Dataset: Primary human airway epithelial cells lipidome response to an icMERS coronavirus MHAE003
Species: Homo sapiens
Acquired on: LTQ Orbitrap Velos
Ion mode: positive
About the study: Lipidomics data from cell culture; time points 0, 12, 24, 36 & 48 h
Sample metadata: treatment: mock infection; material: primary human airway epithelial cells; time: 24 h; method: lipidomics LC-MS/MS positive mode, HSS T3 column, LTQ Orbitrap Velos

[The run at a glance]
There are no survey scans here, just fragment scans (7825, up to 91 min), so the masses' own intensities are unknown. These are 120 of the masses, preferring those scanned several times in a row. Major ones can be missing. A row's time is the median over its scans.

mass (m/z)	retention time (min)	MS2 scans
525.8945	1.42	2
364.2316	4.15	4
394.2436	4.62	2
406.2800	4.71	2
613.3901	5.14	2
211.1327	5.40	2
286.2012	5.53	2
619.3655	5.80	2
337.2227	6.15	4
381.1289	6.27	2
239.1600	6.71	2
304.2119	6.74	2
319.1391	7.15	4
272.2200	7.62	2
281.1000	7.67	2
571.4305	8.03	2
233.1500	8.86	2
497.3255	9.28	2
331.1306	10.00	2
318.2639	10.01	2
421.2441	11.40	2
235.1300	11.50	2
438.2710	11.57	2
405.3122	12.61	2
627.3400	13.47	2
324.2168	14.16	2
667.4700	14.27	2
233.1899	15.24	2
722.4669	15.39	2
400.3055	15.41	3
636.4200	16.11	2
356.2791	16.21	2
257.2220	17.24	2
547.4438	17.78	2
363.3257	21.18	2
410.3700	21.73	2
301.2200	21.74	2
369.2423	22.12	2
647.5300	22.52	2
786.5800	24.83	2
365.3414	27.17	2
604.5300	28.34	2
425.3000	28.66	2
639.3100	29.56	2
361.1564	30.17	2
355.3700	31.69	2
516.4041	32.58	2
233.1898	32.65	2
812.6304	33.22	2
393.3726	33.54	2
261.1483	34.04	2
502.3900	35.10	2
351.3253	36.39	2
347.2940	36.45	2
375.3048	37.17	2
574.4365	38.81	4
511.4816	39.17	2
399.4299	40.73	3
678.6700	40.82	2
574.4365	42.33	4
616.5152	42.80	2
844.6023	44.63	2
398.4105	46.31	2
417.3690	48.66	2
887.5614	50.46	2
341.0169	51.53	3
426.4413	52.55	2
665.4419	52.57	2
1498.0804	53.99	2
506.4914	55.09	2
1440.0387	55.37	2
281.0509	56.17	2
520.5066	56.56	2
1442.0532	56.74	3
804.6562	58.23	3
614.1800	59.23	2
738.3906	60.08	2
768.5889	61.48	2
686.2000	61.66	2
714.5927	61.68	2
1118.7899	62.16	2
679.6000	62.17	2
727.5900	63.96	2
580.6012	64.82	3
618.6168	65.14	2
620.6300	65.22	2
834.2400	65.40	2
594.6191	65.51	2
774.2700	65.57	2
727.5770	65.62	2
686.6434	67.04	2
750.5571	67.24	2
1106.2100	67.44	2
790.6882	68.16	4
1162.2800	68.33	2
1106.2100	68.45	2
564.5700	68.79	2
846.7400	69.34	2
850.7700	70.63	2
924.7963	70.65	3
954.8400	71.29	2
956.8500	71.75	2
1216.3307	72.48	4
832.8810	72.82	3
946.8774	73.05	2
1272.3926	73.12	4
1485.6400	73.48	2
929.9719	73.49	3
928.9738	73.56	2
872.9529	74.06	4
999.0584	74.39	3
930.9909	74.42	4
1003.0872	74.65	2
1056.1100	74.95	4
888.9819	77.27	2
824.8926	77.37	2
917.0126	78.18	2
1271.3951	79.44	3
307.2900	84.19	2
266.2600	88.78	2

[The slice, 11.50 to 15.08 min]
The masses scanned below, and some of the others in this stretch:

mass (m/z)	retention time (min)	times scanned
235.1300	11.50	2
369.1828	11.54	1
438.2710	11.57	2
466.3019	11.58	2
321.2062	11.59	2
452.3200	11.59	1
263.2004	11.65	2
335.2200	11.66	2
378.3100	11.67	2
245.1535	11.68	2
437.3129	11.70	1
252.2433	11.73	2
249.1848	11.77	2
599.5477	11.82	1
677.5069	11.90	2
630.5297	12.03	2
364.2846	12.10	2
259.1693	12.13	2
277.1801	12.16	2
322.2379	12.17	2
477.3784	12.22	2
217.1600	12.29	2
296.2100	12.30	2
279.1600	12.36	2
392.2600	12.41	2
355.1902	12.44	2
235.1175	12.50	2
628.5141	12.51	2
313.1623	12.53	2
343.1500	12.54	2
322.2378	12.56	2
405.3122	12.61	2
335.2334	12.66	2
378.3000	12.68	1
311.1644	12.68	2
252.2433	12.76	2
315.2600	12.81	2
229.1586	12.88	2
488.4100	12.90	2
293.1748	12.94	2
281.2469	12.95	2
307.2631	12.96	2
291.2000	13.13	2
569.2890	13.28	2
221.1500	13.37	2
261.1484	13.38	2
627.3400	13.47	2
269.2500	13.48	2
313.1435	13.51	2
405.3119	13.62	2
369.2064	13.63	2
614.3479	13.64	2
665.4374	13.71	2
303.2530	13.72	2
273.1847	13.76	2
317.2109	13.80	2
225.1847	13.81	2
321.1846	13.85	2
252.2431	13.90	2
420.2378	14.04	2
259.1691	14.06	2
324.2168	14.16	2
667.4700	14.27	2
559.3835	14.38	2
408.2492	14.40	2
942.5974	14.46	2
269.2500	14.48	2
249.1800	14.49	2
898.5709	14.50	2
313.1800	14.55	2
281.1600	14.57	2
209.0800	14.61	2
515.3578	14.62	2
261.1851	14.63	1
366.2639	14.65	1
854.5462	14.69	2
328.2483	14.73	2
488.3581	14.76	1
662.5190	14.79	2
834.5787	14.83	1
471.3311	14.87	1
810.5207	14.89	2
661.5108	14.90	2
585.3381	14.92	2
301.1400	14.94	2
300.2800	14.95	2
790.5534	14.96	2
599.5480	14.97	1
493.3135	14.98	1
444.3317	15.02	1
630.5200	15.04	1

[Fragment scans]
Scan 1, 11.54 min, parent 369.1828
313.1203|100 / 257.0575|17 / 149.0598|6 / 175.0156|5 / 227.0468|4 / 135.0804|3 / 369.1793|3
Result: Ion formula probably C21H25N2O4+. (p = 0.73).
Peaks: 369.1793 precursor; 313.1203 C17H17N2O4+ loss of C4H8; 149.0598 C9H9O2+

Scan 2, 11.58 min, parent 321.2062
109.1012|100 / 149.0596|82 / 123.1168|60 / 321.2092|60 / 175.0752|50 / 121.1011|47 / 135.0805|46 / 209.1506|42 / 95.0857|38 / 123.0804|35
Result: Ion formula probably C19H29O4+. (p = 0.81).
Peaks: 321.2092 precursor; 175.0752 C11H11O2+; 149.0596 C9H9O2+; 135.0805 C9H11O+; 123.1168 C9H15+; 123.0804 C8H11O+; 121.1011 C9H13+; 109.1012 C8H13+; 95.0857 C7H11+

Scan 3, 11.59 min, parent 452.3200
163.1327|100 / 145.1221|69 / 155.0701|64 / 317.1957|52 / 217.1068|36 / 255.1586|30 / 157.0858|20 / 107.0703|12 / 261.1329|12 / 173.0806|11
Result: [M+NH4]+ of C22H42O8, probably Bis[2-(2-butoxyethoxy)ethyl] hexandioate, CCCCOCCOCCOC(=O)CCCCC(=O)OCCOCCOCCCC. (p = 0.72).
Ranked candidates for C22H42O8 [M+NH4]+: Bis[2-(2-butoxyethoxy)ethyl] hexandioate, CCCCOCCOCCOC(=O)CCCCC(=O)OCCOCCOCCCC (0.72); bis[2-[2-(2-methylpropoxy)ethoxy]ethyl] hexanedioate, CC(C)COCCOCCOC(=O)CCCCC(=O)OCCOCCOCC(C)C (0.07); bis[2-(2-butoxyethoxy)ethyl] 3-methylpentanedioate, CCCCOCCOCCOC(=O)CC(C)CC(=O)OCCOCCOCCCC (0.03); not listed (0.18)
Peaks: 217.1068 C10H17O5+; 173.0806 C8H13O4+; 163.1327 C8H19O3+; 157.0858 C8H13O3+; 155.0701 C8H11O3+; 145.1221 C8H17O2+; 107.0703 C4H11O3+

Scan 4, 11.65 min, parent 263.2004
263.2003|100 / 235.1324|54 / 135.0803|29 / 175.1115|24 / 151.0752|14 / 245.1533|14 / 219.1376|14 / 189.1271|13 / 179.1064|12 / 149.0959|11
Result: Ion formula probably C17H27O2+. (p = 0.89).
Peaks: 263.2003 precursor; 219.1376 C14H19O2+ loss of C3H8; 189.1271 C13H17O+ loss of C4H10O; 179.1064 C11H15O2+ loss of C6H12; 175.1115 C12H15O+ loss of C5H12O; 151.0752 C9H11O2+; 149.0959 C10H13O+; 135.0803 C9H11O+

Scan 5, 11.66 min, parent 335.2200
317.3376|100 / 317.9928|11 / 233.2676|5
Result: Ion formula probably C20H31O4+. This scan alone may not settle the call. Much of the strong signal is not assigned to this ion.

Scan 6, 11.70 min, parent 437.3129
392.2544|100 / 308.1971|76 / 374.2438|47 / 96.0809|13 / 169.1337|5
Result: Ion formula probably C23H41N4O4+. (p = 0.54).
Peaks: 392.2544 C21H34N3O4+ loss of C2H7N; 374.2438 C21H32N3O3+; 308.1971 C16H26N3O3+; 169.1337 C9H17N2O+; 96.0809 C6H10N+

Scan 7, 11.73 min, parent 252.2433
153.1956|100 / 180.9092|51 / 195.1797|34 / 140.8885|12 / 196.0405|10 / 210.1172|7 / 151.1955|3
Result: The ion is C15H30N3+. This scan alone may not settle the call. Much of the strong signal is not assigned to this ion.

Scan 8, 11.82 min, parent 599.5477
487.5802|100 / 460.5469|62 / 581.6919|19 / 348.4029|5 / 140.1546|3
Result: Ion formula probably C35H67N8+. This scan alone may not settle the call. Much of the strong signal is not assigned to this ion.

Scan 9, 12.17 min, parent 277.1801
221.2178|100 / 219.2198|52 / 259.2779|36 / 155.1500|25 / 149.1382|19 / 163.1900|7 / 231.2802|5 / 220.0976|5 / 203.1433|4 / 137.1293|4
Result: The ion is C17H25O3+. This scan alone may not settle the call. Much of the strong signal is not assigned to this ion.

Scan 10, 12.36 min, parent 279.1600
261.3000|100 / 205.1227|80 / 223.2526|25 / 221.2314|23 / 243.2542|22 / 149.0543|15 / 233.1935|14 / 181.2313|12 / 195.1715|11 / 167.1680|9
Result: The ion is C16H23O4+. This scan alone may not settle the call. Much of the strong signal is not assigned to this ion.

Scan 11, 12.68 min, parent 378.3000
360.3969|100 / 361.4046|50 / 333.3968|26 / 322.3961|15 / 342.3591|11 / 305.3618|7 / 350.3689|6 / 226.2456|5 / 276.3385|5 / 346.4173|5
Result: Ion formula probably C23H40NO3+.

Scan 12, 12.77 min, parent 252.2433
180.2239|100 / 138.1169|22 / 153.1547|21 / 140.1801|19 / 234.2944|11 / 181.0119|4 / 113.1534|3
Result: The ion is C15H30N3+. This scan alone may not settle the call. Much of the strong signal is not assigned to this ion.

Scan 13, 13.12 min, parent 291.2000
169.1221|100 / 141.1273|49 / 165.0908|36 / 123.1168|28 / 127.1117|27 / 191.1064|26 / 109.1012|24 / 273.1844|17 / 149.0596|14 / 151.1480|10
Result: Not annotated.

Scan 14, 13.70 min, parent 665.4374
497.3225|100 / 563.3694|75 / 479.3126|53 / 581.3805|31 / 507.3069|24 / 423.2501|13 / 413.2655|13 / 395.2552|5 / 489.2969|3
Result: Tentative formulas, best first: C34H66O10P+, score 0.49; C41H61O7+, score 0.38; C36H61N2O9+, score 0.12.

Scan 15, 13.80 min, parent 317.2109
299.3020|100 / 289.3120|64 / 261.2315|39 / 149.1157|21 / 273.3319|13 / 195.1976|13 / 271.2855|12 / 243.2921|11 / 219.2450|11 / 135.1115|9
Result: The ion is C20H29O3+. This scan alone may not settle the call. Much of the strong signal is not assigned to this ion.

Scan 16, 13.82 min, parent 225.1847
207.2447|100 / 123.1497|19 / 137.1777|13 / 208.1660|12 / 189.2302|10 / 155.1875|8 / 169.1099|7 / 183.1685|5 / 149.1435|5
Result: The ion is C14H25O2+. This scan alone may not settle the call. Much of the strong signal is not assigned to this ion.

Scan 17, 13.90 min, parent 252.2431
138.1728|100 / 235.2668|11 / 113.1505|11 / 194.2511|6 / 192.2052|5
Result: The ion is C15H30N3+. This scan alone may not settle the call. Much of the strong signal is not assigned to this ion.

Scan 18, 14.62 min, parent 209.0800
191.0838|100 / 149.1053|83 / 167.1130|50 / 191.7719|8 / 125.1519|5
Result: The ion is C11H13O4+. This scan alone may not settle the call. Much of the strong signal is not assigned to this ion.

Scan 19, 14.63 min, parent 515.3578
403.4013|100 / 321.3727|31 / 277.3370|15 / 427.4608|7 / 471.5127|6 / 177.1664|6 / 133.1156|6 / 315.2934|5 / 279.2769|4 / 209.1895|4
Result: The ion is C28H51O8+. This scan alone may not settle the call. Much of the strong signal is not assigned to this ion.

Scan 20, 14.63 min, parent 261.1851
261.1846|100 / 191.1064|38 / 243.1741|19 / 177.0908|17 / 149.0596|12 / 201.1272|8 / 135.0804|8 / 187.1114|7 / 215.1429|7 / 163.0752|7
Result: Likely formula C17H24O2 ([M+H]+, ion C17H25O2+). (p = 0.85).
Peaks: 261.1846 precursor; 243.1741 C17H23O+ loss of H2O; 215.1429 C15H19O+ loss of C2H6O; 201.1272 C14H17O+ loss of C3H8O; 191.1064 C12H15O2+ loss of C5H10; 187.1114 C13H15O+ loss of C4H10O; 177.0908 C11H13O2+ loss of C6H12; 163.0752 C10H11O2+ loss of C7H14; 149.0596 C9H9O2+; 135.0804 C9H11O+

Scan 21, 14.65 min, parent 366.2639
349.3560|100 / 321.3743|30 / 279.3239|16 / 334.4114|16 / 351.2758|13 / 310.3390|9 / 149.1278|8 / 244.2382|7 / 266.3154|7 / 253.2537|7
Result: Ion formula probably C21H36NO4+. This scan alone may not settle the call. Much of the strong signal is not assigned to this ion.

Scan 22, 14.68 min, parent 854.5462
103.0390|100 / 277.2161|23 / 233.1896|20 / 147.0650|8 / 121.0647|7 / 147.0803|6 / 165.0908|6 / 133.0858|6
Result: [M+NH4]+ of C42H76O16; a weak lead is CCCCCCCCc1ccc(OCCOCCOCCOCCOCCOCCOCCOCCOCCOCCOCCOCCOCCOCC(=O)O)cc1 or something close to it. (p = 0.51).
Peaks: 277.2161 C18H29O2+; 233.1896 C16H25O+; 165.0908 C10H13O2+; 147.0803 C10H11O+; 147.0650 C6H11O4+; 133.0858 C6H13O3+; 121.0647 C8H9O+; 103.0390 C4H7O3+

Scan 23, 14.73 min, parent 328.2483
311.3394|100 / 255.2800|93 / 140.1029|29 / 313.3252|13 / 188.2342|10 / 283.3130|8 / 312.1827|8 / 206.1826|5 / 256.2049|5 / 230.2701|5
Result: Ion formula probably C18H34NO4+. This scan alone may not settle the call. Much of the strong signal is not assigned to this ion.

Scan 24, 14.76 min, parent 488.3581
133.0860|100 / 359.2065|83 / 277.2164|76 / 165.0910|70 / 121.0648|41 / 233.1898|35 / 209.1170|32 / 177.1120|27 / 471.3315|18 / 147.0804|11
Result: [M+NH4]+ of C26H46O7, probably CC(C)(C)CC(C)(C)c1ccc(OCCOCCOCCOCCOCCOCCO)cc1. (p = 0.73).
Ranked candidates for C26H46O7 [M+NH4]+: CC(C)(C)CC(C)(C)c1ccc(OCCOCCOCCOCCOCCOCCO)cc1 (0.73); not listed (0.27)
Peaks: 471.3315 C26H47O7+ loss of NH3; 359.2065 C18H31O7+; 233.1898 C16H25O+; 209.1170 C12H17O3+; 165.0910 C10H13O2+; 147.0804 C10H11O+; 121.0648 C8H9O+

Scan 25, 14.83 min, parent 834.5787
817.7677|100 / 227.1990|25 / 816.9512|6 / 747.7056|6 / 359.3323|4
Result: Ion formula probably C40H84NO16+. This scan alone may not settle the call. Much of the strong signal is not assigned to this ion.

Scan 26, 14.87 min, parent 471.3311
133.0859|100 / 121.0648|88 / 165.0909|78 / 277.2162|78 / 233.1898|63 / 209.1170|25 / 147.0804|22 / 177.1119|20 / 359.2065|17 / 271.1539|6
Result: Tentatively CC(C)(C)CC(C)(C)c1ccc(OCCOCCOCCOCCOCCOCCO)cc1 (C26H46O7, [M+H]+). (p = 0.67).
Ranked candidates for C26H46O7 [M+H]+: CC(C)(C)CC(C)(C)c1ccc(OCCOCCOCCOCCOCCOCCO)cc1 (0.67); not listed (0.33)
Peaks: 359.2065 C18H31O7+; 277.2162 C18H29O2+; 271.1539 C14H23O5+; 233.1898 C16H25O+; 209.1170 C12H17O3+; 165.0909 C10H13O2+; 147.0804 C10H11O+; 121.0648 C8H9O+

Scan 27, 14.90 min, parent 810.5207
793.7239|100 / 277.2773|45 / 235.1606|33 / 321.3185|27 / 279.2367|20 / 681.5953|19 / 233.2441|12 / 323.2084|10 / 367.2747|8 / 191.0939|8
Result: The ion is C40H76NO15+. This scan alone may not settle the call. Much of the strong signal is not assigned to this ion.

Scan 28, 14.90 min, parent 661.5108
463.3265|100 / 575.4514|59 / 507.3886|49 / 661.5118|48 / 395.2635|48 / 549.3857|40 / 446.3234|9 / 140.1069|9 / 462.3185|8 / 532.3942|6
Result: Likely inorganic or metal-containing ion. This scan alone may not settle the call. (p = 0.72)

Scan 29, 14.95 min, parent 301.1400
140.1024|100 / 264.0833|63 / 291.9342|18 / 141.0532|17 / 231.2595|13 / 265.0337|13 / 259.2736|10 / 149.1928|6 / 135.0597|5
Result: Ion formula probably C16H22NaO4+. This scan alone may not settle the call.

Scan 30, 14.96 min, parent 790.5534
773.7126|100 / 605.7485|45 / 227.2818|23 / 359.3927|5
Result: Ion formula probably C38H80NO15+. This scan alone may not settle the call. Much of the strong signal is not assigned to this ion.

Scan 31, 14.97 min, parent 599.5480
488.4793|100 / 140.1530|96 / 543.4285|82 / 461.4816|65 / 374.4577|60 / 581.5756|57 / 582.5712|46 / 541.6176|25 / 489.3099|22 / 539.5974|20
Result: Ion formula probably C35H67N8+. This scan alone may not settle the call.

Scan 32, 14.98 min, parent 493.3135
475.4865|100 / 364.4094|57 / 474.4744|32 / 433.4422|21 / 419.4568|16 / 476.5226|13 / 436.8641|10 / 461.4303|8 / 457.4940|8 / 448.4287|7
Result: The ion is C26H46NaO7+. This ion alone may not settle the call.

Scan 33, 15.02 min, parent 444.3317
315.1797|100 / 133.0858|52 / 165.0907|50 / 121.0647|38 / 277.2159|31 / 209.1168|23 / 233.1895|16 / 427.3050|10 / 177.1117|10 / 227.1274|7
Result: [M+NH4]+ of C24H42O6, probably CC(C)(C)CC(C)(C)c1ccc(OCCOCCOCCOCCOCCO)cc1. (p = 0.71). Class: Benzene and substituted derivatives.
Ranked candidates for C24H42O6 [M+NH4]+: CC(C)(C)CC(C)(C)c1ccc(OCCOCCOCCOCCOCCO)cc1 (0.71); CCCCCC(C)(C)c1ccc(OCCOCCOCCOCCOCCO)cc1 (0.04); not listed (0.25)
Peaks: 427.3050 C24H43O6+ loss of NH3; 315.1797 C16H27O6+; 233.1895 C16H25O+; 227.1274 C12H19O4+; 209.1168 C12H17O3+; 165.0907 C10H13O2+; 121.0647 C8H9O+

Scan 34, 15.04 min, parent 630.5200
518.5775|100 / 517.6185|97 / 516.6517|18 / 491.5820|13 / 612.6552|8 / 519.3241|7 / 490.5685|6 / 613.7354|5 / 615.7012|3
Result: Likely inorganic or metal-containing ion. (p = 0.80)

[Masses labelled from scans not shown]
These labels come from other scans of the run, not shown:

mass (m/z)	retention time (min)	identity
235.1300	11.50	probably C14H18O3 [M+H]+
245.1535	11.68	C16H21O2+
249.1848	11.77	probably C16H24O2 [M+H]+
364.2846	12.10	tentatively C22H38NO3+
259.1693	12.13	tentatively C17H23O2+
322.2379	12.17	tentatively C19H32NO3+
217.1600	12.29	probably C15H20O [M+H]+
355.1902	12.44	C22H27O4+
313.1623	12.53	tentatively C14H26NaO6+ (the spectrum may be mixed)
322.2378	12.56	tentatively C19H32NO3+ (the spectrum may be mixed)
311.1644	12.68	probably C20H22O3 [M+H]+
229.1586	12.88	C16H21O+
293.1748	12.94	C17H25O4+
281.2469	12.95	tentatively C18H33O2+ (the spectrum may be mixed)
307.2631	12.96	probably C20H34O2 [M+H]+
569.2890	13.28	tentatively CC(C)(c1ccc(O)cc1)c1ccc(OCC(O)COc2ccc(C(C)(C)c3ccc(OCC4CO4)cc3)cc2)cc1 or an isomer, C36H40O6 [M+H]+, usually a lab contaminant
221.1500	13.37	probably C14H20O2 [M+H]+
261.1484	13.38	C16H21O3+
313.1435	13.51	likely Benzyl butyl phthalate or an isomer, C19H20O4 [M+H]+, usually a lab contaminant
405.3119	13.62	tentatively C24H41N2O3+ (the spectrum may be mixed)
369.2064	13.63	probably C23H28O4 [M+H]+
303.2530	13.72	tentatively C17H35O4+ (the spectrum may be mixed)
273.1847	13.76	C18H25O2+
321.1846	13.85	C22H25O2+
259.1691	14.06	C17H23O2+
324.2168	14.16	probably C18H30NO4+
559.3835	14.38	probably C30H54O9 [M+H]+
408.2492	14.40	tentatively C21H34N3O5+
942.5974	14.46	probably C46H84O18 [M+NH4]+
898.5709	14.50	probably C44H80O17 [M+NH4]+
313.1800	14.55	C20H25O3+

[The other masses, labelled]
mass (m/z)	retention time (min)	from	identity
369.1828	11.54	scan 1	tentatively C21H25N2O4+
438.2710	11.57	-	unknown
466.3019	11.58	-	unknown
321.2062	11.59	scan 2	tentatively C19H29O4+
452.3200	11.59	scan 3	likely Bis[2-(2-butoxyethoxy)ethyl] hexandioate, C22H42O8 [M+NH4]+, usually a lab contaminant
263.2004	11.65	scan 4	tentatively C17H27O2+
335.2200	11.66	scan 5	tentatively C20H31O4+ (the spectrum may be mixed)
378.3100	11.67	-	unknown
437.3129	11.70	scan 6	tentatively C23H41N4O4+
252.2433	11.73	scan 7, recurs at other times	probably C15H30N3+ (the spectrum may be mixed) (perhaps background, or a peak's tail)
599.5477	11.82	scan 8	tentatively C35H67N8+ (the spectrum may be mixed)
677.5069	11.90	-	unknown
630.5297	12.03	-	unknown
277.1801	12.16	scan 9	probably C17H25O3+ (the spectrum may be mixed)
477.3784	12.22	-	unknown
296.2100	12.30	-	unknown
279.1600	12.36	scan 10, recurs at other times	probably C16H23O4+ (the spectrum may be mixed) (perhaps background, or a peak's tail)
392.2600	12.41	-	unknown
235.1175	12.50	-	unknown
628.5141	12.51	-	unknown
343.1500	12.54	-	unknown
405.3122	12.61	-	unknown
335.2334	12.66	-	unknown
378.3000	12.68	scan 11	tentatively C23H40NO3+
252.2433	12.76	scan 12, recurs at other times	probably C15H30N3+ (the spectrum may be mixed) (perhaps background, or a peak's tail)
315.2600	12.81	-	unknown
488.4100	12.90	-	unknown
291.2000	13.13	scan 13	unknown
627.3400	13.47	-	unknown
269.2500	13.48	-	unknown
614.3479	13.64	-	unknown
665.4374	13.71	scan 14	unknown
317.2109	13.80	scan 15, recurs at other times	probably C20H29O3+ (the spectrum may be mixed) (perhaps background, or a peak's tail)
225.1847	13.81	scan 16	probably C14H25O2+ (the spectrum may be mixed)
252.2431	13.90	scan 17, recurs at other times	probably C15H30N3+ (the spectrum may be mixed) (perhaps background, or a peak's tail)
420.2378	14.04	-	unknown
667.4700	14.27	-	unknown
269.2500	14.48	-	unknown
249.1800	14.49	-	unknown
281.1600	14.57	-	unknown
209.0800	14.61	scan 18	probably C11H13O4+ (the spectrum may be mixed)
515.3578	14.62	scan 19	probably C28H51O8+ (the spectrum may be mixed)
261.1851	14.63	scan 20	probably C17H24O2 [M+H]+
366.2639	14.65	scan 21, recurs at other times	tentatively C21H36NO4+ (the spectrum may be mixed) (perhaps background, or a peak's tail)
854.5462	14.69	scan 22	tentatively CCCCCCCCc1ccc(OCCOCCOCCOCCOCCOCCOCCOCCOCCOCCOCCOCCOCCOCC(=O)O)cc1 or an isomer, C42H76O16 [M+NH4]+, usually a lab contaminant
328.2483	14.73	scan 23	tentatively C18H34NO4+ (the spectrum may be mixed)
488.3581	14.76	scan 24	likely CC(C)(C)CC(C)(C)c1ccc(OCCOCCOCCOCCOCCOCCO)cc1, C26H46O7 [M+NH4]+, usually a lab contaminant
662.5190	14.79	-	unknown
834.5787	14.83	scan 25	tentatively C40H84NO16+ (the spectrum may be mixed)
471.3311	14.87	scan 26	tentatively CC(C)(C)CC(C)(C)c1ccc(OCCOCCOCCOCCOCCOCCO)cc1, C26H46O7 [M+H]+, usually a lab contaminant
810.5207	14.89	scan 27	probably C40H76NO15+ (the spectrum may be mixed)
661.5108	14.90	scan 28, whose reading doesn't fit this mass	unknown
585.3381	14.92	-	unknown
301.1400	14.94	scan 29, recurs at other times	tentatively C16H22NaO4+ (perhaps background, or a peak's tail)
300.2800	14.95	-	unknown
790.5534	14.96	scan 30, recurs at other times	tentatively C38H80NO15+ (the spectrum may be mixed) (perhaps background, or a peak's tail)
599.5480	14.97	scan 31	tentatively C35H67N8+
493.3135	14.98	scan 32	probably C26H46NaO7+
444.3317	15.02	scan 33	likely CC(C)(C)CC(C)(C)c1ccc(OCCOCCOCCOCCOCCO)cc1, C24H42O6 [M+NH4]+, usually a lab contaminant
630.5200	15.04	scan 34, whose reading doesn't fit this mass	unknown